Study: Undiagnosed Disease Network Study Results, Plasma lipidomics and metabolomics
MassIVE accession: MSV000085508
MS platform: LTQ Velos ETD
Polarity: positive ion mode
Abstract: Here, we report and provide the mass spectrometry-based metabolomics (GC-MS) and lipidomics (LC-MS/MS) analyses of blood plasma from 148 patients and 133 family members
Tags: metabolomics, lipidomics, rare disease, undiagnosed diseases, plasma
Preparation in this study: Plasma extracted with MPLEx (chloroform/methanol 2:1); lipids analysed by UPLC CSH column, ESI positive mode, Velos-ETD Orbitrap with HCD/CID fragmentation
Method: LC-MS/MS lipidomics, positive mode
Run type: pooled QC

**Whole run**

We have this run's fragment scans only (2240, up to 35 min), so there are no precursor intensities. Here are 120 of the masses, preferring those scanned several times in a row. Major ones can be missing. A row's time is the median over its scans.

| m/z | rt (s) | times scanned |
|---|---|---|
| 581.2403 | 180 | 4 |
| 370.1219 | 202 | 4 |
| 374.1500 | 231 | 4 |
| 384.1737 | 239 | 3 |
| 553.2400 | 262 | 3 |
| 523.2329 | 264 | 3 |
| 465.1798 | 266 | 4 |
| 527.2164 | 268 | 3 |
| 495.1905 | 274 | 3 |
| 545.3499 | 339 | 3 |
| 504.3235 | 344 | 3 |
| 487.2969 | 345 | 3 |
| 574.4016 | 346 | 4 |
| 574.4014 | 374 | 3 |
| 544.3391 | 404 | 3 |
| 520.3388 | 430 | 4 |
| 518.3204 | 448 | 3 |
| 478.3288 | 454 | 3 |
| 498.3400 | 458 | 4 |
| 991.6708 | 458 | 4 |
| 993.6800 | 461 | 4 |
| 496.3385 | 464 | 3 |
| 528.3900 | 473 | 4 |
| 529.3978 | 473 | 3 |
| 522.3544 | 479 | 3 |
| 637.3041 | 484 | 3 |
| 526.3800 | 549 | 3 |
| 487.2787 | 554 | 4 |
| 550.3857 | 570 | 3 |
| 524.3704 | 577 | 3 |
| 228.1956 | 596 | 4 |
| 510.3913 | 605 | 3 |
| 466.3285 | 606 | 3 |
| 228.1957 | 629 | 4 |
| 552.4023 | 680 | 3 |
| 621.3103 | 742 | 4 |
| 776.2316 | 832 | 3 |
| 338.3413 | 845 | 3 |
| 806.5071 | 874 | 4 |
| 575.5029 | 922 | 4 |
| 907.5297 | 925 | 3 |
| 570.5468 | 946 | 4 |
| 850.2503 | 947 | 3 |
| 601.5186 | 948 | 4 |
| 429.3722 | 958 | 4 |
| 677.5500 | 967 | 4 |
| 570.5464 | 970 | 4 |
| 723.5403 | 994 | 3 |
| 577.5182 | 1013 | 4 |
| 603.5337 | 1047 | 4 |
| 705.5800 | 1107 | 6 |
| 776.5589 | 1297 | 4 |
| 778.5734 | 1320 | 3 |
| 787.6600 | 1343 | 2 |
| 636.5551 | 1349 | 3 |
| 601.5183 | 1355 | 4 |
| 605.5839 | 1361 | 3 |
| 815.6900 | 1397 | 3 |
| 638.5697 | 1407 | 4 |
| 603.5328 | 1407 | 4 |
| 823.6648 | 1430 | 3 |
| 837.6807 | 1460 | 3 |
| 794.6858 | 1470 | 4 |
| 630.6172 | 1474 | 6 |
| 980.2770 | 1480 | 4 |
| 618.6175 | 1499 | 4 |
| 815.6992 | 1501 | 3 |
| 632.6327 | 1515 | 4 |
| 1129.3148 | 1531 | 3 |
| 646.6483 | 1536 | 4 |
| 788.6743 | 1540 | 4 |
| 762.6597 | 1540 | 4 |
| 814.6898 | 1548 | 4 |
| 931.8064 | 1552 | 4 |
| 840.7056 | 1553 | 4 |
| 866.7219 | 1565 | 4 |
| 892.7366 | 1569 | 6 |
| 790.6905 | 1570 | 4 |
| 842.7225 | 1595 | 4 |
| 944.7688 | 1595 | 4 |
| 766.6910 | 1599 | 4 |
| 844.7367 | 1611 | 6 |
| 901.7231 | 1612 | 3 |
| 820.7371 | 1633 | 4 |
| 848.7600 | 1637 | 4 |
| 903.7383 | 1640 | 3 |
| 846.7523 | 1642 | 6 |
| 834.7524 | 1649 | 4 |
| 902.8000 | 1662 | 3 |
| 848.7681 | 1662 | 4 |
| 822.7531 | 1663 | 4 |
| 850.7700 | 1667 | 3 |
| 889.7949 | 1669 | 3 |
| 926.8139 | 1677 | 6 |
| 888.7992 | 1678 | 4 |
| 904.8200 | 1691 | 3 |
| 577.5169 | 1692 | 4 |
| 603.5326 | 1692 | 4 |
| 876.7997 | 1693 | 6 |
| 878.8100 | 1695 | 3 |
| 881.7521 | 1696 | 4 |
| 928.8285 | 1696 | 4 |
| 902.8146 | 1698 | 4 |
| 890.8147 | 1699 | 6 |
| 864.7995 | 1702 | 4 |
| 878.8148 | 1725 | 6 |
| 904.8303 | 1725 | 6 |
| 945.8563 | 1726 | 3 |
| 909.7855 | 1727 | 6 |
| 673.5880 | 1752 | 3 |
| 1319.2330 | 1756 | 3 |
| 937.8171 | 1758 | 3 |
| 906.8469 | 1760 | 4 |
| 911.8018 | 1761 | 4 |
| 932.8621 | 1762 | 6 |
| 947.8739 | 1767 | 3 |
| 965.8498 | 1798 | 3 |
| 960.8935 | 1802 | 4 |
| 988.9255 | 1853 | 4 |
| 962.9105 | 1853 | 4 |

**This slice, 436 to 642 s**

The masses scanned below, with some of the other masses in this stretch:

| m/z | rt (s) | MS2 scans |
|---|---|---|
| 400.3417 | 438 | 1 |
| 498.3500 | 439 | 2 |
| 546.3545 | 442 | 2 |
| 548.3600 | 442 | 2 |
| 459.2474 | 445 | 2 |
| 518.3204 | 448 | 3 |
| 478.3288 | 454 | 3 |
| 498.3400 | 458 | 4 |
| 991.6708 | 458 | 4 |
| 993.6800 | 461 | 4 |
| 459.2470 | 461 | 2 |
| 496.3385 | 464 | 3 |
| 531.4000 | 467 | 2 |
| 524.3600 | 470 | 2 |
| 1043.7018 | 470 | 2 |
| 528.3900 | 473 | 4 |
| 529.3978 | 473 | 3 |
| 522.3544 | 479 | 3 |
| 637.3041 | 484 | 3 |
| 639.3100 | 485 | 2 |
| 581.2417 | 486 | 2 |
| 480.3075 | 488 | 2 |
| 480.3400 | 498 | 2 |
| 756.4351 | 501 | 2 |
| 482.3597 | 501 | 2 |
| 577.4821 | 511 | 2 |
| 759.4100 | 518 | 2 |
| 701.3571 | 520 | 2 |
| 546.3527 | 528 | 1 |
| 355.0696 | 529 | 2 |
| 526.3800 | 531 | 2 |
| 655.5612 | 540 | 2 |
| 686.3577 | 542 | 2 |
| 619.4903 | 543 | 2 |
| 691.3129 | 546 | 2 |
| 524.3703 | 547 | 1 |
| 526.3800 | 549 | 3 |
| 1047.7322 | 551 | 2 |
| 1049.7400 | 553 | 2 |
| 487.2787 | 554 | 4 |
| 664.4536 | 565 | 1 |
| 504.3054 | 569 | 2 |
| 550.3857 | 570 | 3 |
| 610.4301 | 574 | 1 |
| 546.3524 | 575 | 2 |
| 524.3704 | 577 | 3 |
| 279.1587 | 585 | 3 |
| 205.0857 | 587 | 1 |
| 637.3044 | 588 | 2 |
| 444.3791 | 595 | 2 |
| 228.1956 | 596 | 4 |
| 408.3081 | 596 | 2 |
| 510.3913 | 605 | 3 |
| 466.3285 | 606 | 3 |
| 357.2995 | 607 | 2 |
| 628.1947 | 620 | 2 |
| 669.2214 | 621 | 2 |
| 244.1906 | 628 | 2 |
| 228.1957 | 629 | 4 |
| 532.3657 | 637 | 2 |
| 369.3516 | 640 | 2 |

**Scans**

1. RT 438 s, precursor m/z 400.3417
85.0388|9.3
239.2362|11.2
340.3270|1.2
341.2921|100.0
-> Composition C23H46NO4+; not identified further. Confidence 0.95.
Assigned peaks:
  239.2362 C16H31O+

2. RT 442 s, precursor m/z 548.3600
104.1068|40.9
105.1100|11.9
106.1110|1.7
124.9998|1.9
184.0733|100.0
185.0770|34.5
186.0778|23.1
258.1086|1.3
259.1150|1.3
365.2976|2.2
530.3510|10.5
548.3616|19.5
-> Tentatively the lipid LPC 20:3 (C28H52NO7P, [M+H]+). The selected precursor is its M+2 isotope peak. Confidence 0.51.

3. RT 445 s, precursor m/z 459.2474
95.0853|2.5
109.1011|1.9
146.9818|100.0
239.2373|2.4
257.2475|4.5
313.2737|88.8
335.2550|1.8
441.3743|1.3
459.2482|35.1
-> Tentatively C=COP(=O)(O)OCC(O)COC(=O)CCCCCCCCCCCCCCC or a related isomer (C21H41O7P, [M+Na]+). Confidence 0.51. Class: Glycerophospholipids.
Assigned peaks:
  459.2482 C21H41NaO7P+ (precursor)
  313.2737 C19H37O3+
  257.2475 C16H33O2+
  146.9818 C2H5NaO4P+
Possible structures for C21H41O7P [M+Na]+ (probability):
  C=COP(=O)(O)OCC(O)COC(=O)CCCCCCCCCCCCCCC 0.25
  CCCCCCCCCCCCCCCC(=O)OCC(O)COP1(=O)OCCO1 (in silico) 0.10
  something else 0.65

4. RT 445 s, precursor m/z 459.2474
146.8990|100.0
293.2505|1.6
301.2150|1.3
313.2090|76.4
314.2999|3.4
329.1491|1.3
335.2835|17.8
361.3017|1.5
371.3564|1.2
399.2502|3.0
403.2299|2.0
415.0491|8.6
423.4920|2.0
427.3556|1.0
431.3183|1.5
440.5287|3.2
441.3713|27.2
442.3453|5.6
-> Tentative composition C21H41NaO7P+. This scan alone may not settle the call. Some main peaks are unassigned, so the spectrum may be mixed.

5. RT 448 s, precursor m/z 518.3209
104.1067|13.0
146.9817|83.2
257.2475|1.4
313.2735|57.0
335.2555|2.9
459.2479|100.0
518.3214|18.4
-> Tentatively the lipid LPC 16:0 (C24H50NO7P, [M+Na]+). Confidence 0.64.
Assigned peaks:
  518.3214 C24H50NNaO7P+ (precursor)
  459.2479 C21H41NaO7P+ (C3H9N lost)
  313.2735 C19H37O3+
  146.9817 C2H5NaO4P+
  104.1067 C5H14NO+

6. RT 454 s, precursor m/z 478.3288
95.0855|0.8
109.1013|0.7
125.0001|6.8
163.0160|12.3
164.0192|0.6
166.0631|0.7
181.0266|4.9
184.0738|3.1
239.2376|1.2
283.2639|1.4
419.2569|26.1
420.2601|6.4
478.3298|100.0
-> Probably LPC O-16:2, C24H48NO6P, as [M+H]+. Confidence 0.74.
Assigned peaks:
  478.3298 C24H49NO6P+ (precursor)
  419.2569 C21H40O6P+ (C3H9N lost)
  283.2639 C18H35O2+
  239.2376 C16H31O+
  184.0738 C5H15NO4P+
  181.0266 C5H10O5P+
  163.0160 C5H8O4P+
  125.0001 C2H6O4P+

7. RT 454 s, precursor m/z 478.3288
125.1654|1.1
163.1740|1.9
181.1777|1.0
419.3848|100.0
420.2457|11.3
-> Composition C24H49NO6P+; not identified further. This scan alone may not settle the call. Some main peaks are unassigned, so the spectrum may be mixed.

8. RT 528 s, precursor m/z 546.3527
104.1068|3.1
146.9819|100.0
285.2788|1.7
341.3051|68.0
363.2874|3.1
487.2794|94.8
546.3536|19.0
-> Probably LPC 18:0, C26H54NO7P, as [M+Na]+. Confidence 0.74.
Assigned peaks:
  546.3536 C26H54NNaO7P+ (precursor)
  487.2794 C23H45NaO7P+ (C3H9N lost)
  341.3051 C21H41O3+
  146.9819 C2H5NaO4P+

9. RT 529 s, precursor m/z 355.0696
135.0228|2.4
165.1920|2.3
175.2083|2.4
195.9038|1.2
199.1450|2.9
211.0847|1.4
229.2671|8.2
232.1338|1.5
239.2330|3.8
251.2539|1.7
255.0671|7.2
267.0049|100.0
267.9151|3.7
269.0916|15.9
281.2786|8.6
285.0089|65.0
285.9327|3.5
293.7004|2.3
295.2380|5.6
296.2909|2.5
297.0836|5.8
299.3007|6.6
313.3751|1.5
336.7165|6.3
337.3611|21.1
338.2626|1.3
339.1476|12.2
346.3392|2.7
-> Reads as siloxane background ion. This scan alone may not settle the call. Confidence 0.93.

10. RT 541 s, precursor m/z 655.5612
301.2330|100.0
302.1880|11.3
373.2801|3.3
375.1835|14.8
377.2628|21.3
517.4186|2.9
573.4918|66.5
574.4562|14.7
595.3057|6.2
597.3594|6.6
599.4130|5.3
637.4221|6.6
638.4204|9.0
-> Tentative composition C38H75N2O6+. This scan alone may not settle the call.

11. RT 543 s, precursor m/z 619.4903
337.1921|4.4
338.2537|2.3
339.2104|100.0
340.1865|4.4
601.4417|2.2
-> Tentative composition C36H68NaO6+. This scan alone may not settle the call.

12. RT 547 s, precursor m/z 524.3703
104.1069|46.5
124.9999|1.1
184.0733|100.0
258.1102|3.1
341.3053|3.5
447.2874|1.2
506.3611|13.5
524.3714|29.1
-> Fragments are those of a lysophosphatidylcholine. Mass fits LPC 18:0, C26H54NO7P, as [M+H]+.
Assigned peaks:
  524.3714 C26H55NO7P+ (precursor)
  506.3611 C26H53NO6P+ (H2O lost)
  184.0733 C5H15NO4P+
  104.1069 C5H14NO+

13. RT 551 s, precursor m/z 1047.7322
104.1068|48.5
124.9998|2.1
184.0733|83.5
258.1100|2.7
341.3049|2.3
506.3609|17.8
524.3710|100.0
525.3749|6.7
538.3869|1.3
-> Comes out with scan 12, and together they fit one molecule, C26H54NO7P, as [M+H]+ there and [2M+H]+ here. That would make the ion C52H109N2O14P2+.
Assigned peaks:
  184.0733 C5H15NO4P+
  104.1068 C5H14NO+

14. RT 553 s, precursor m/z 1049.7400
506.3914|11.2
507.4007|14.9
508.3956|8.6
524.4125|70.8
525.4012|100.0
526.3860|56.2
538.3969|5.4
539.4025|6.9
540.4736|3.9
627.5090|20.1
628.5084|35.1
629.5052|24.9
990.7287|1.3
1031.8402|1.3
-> Composition C52H109N2O14P2+; not identified further. The selected precursor is its M+2 isotope peak.

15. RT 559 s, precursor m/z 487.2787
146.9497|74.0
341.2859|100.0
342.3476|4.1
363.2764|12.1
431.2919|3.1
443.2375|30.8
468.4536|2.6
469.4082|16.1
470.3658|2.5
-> Tentative composition C23H45NaO7P+. This scan alone may not settle the call.

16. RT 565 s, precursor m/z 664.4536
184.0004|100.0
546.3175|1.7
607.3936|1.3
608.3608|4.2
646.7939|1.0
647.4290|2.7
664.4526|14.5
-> Tentative composition C34H67NO9P+. This scan alone may not settle the call. Confidence 0.71.
Assigned peaks:
  664.4526 C34H67NO9P+ (precursor)
  184.0004 C3H7NO6P+

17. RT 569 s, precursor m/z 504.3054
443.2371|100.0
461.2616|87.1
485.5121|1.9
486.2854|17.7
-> Composition C23H48NNaO7P+; not identified further. This scan alone may not settle the call.

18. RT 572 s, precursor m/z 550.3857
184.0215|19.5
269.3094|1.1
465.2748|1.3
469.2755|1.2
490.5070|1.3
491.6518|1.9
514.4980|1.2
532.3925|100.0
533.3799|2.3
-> Composition C28H57NO7P+; not identified further. This scan alone may not settle the call. Some main peaks are unassigned, so the spectrum may be mixed.

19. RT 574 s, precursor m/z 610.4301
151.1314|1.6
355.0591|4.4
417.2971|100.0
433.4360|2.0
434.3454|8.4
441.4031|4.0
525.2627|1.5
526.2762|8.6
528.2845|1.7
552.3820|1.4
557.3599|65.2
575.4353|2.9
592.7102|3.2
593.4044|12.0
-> Tentative composition C34H60NO8+. This scan alone may not settle the call.

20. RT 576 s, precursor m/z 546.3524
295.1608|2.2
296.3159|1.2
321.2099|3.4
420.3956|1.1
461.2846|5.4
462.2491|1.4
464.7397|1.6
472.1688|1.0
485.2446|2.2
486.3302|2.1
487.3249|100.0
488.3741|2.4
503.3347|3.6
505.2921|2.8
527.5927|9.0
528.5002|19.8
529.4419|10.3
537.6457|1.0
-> Composition C26H54NNaO7P+; not identified further. This scan alone may not settle the call. Some main peaks are unassigned, so the spectrum may be mixed.

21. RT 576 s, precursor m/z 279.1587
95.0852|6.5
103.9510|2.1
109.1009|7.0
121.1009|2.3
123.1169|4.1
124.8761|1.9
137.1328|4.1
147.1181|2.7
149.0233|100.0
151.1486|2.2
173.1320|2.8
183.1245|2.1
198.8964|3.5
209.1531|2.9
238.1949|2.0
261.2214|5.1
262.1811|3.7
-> Tentatively Dibutyl phthalate, CCCCOC(=O)c1ccccc1C(=O)OCCCC or a related isomer (C16H22O4, [M+H]+). Confidence 0.50. Class: Benzene and substituted derivatives.
Assigned peaks:
  149.0233 C8H5O3+
  137.1328 C10H17+
  123.1169 C9H15+
  109.1009 C8H13+
  95.0852 C7H11+

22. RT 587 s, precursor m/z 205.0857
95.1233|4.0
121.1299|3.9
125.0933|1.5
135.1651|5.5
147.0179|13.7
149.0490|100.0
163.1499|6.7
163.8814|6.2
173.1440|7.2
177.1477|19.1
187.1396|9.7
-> Tentative composition C12H13O3+. This scan alone may not settle the call. Some main peaks are unassigned, so the spectrum may be mixed.

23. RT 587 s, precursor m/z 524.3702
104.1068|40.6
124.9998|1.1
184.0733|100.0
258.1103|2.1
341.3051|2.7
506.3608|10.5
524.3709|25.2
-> [M+H]+ of LPC 18:0, C26H54NO7P (rule-based lipid annotation).
Assigned peaks:
  524.3709 C26H55NO7P+ (precursor)
  506.3608 C26H53NO6P+ (H2O lost)
  184.0733 C5H15NO4P+
  104.1068 C5H14NO+

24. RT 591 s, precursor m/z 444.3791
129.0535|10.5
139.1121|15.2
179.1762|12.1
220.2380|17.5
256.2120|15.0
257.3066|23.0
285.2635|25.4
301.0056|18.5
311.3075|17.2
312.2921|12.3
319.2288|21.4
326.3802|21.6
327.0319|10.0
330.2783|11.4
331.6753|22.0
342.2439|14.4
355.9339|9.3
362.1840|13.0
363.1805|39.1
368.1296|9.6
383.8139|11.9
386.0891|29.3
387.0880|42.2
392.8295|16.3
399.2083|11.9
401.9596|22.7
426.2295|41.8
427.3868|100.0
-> Tentative composition C24H50N3O4+. This scan alone may not settle the call. Some main peaks are unassigned, so the spectrum may be mixed.

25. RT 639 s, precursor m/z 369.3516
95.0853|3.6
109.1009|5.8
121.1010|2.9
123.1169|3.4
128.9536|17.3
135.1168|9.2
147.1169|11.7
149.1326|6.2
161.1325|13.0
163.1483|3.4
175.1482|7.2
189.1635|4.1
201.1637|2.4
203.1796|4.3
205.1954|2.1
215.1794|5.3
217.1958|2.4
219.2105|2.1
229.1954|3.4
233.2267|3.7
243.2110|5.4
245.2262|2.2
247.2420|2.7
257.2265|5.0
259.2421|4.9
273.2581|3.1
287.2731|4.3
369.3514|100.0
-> Tentatively Cholesterol, CC(C)CCCC(C)C1CCC2C3CC=C4CC(O)CCC4(C)C3CCC12C (C27H46O, [M+H-H2O]+). Confidence 0.60. Class: Steroids and steroid derivatives.
Assigned peaks:
  369.3514 C27H45+ (precursor)
  287.2731 C21H35+ (C6H10 lost)
  273.2581 C20H33+ (C7H12 lost)
  259.2421 C19H31+
  257.2265 C19H29+
  247.2420 C18H31+
  245.2262 C18H29+
  243.2110 C18H27+
  233.2267 C17H29+
  229.1954 C17H25+
  219.2105 C16H27+
  217.1958 C16H25+
  215.1794 C16H23+
  205.1954 C15H25+
  203.1796 C15H23+
  201.1637 C15H21+
  189.1635 C14H21+
  175.1482 C13H19+
  163.1483 C12H19+
  161.1325 C12H17+
  149.1326 C11H17+
  147.1169 C11H15+
  135.1168 C10H15+
  123.1169 C9H15+
  121.1010 C9H13+
  109.1009 C8H13+
  95.0853 C7H11+
Possible structures for C27H46O [M+H-H2O]+ (probability):
  Cholesterol, CC(C)CCCC(C)C1CCC2C3CC=C4CC(O)CCC4(C)C3CCC12C 0.60
  something else 0.40

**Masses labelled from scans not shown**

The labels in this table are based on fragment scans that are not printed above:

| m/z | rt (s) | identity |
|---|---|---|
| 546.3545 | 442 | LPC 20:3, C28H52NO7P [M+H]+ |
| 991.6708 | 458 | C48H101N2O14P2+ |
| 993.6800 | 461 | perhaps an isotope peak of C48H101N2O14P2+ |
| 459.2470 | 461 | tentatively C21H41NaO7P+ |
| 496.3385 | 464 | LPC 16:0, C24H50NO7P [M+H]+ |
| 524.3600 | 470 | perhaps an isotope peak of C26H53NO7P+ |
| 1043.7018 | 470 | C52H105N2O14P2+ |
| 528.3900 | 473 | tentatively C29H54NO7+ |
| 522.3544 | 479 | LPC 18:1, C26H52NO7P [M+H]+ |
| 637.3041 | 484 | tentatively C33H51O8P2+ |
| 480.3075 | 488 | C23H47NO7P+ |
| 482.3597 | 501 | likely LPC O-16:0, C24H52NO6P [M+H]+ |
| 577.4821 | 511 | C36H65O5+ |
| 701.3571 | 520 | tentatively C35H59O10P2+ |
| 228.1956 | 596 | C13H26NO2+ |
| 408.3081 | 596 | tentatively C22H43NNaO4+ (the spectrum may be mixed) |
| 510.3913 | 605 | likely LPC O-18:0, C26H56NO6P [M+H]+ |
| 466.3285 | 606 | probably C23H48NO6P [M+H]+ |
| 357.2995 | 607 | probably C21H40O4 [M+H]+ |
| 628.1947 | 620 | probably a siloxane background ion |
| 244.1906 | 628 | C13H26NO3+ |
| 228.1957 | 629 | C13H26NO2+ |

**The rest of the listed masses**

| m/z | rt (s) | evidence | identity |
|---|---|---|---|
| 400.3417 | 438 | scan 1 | C23H46NO4+ |
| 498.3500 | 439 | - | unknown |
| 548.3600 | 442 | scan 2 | perhaps an isotope peak of C28H53NO7P+ |
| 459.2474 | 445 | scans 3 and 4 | tentatively C=COP(=O)(O)OCC(O)COC(=O)CCCCCCCCCCCCCCC or an isomer, C21H41O7P [M+Na]+ |
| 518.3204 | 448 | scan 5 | tentatively LPC 16:0, C24H50NO7P [M+Na]+ |
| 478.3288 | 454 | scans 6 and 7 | likely LPC O-16:2, C24H48NO6P [M+H]+ |
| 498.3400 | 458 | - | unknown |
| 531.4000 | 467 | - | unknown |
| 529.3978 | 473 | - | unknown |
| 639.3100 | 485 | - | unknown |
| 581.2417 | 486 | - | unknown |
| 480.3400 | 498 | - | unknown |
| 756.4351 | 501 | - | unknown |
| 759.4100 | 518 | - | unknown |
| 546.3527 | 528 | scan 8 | likely LPC 18:0, C26H54NO7P [M+Na]+ |
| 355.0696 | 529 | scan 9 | probably a siloxane background ion |
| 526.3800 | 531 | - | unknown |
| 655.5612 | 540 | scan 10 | tentatively C38H75N2O6+ |
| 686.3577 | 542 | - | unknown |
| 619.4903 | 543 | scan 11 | tentatively C36H68NaO6+ |
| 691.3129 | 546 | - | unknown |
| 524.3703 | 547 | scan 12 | LPC 18:0, C26H54NO7P [M+H]+ |
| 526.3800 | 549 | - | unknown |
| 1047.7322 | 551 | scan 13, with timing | probably [2M+H]+ of the molecule that gives 524.3703 (LPC 18:0) |
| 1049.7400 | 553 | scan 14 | perhaps an isotope peak of C52H109N2O14P2+ |
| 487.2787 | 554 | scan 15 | tentatively C23H45NaO7P+ |
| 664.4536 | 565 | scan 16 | tentatively C34H67NO9P+ |
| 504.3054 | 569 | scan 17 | probably C23H48NNaO7P+ |
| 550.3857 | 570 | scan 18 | probably C28H57NO7P+ (the spectrum may be mixed) |
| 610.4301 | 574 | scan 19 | tentatively C34H60NO8+ |
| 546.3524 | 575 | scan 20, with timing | probably [M+Na]+ of the molecule that gives 524.3704 (LPC 18:0) |
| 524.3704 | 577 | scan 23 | LPC 18:0, C26H54NO7P [M+H]+ |
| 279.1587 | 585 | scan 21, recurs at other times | tentatively Dibutyl phthalate or an isomer, C16H22O4 [M+H]+, usually a lab contaminant (perhaps background, or a peak's tail) |
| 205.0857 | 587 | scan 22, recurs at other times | tentatively C12H13O3+ (the spectrum may be mixed) (perhaps background, or a peak's tail) |
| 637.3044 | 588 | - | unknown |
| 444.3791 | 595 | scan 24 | tentatively C24H50N3O4+ (the spectrum may be mixed) |
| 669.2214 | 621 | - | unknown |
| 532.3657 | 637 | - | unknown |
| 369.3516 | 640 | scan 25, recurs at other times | tentatively Cholesterol, C27H46O [M+H-H2O]+ (perhaps background, or a peak's tail) |

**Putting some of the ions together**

- At 547 s, 2 masses probably come from one molecule, LPC 18:0 (C26H54NO7P): 524.3703 [M+H]+ and 1047.7322 [2M+H]+.
- At 577 s, 2 masses probably come from one molecule, LPC 18:0 (C26H54NO7P): 524.3704 [M+H]+ and 546.3524 [M+Na]+.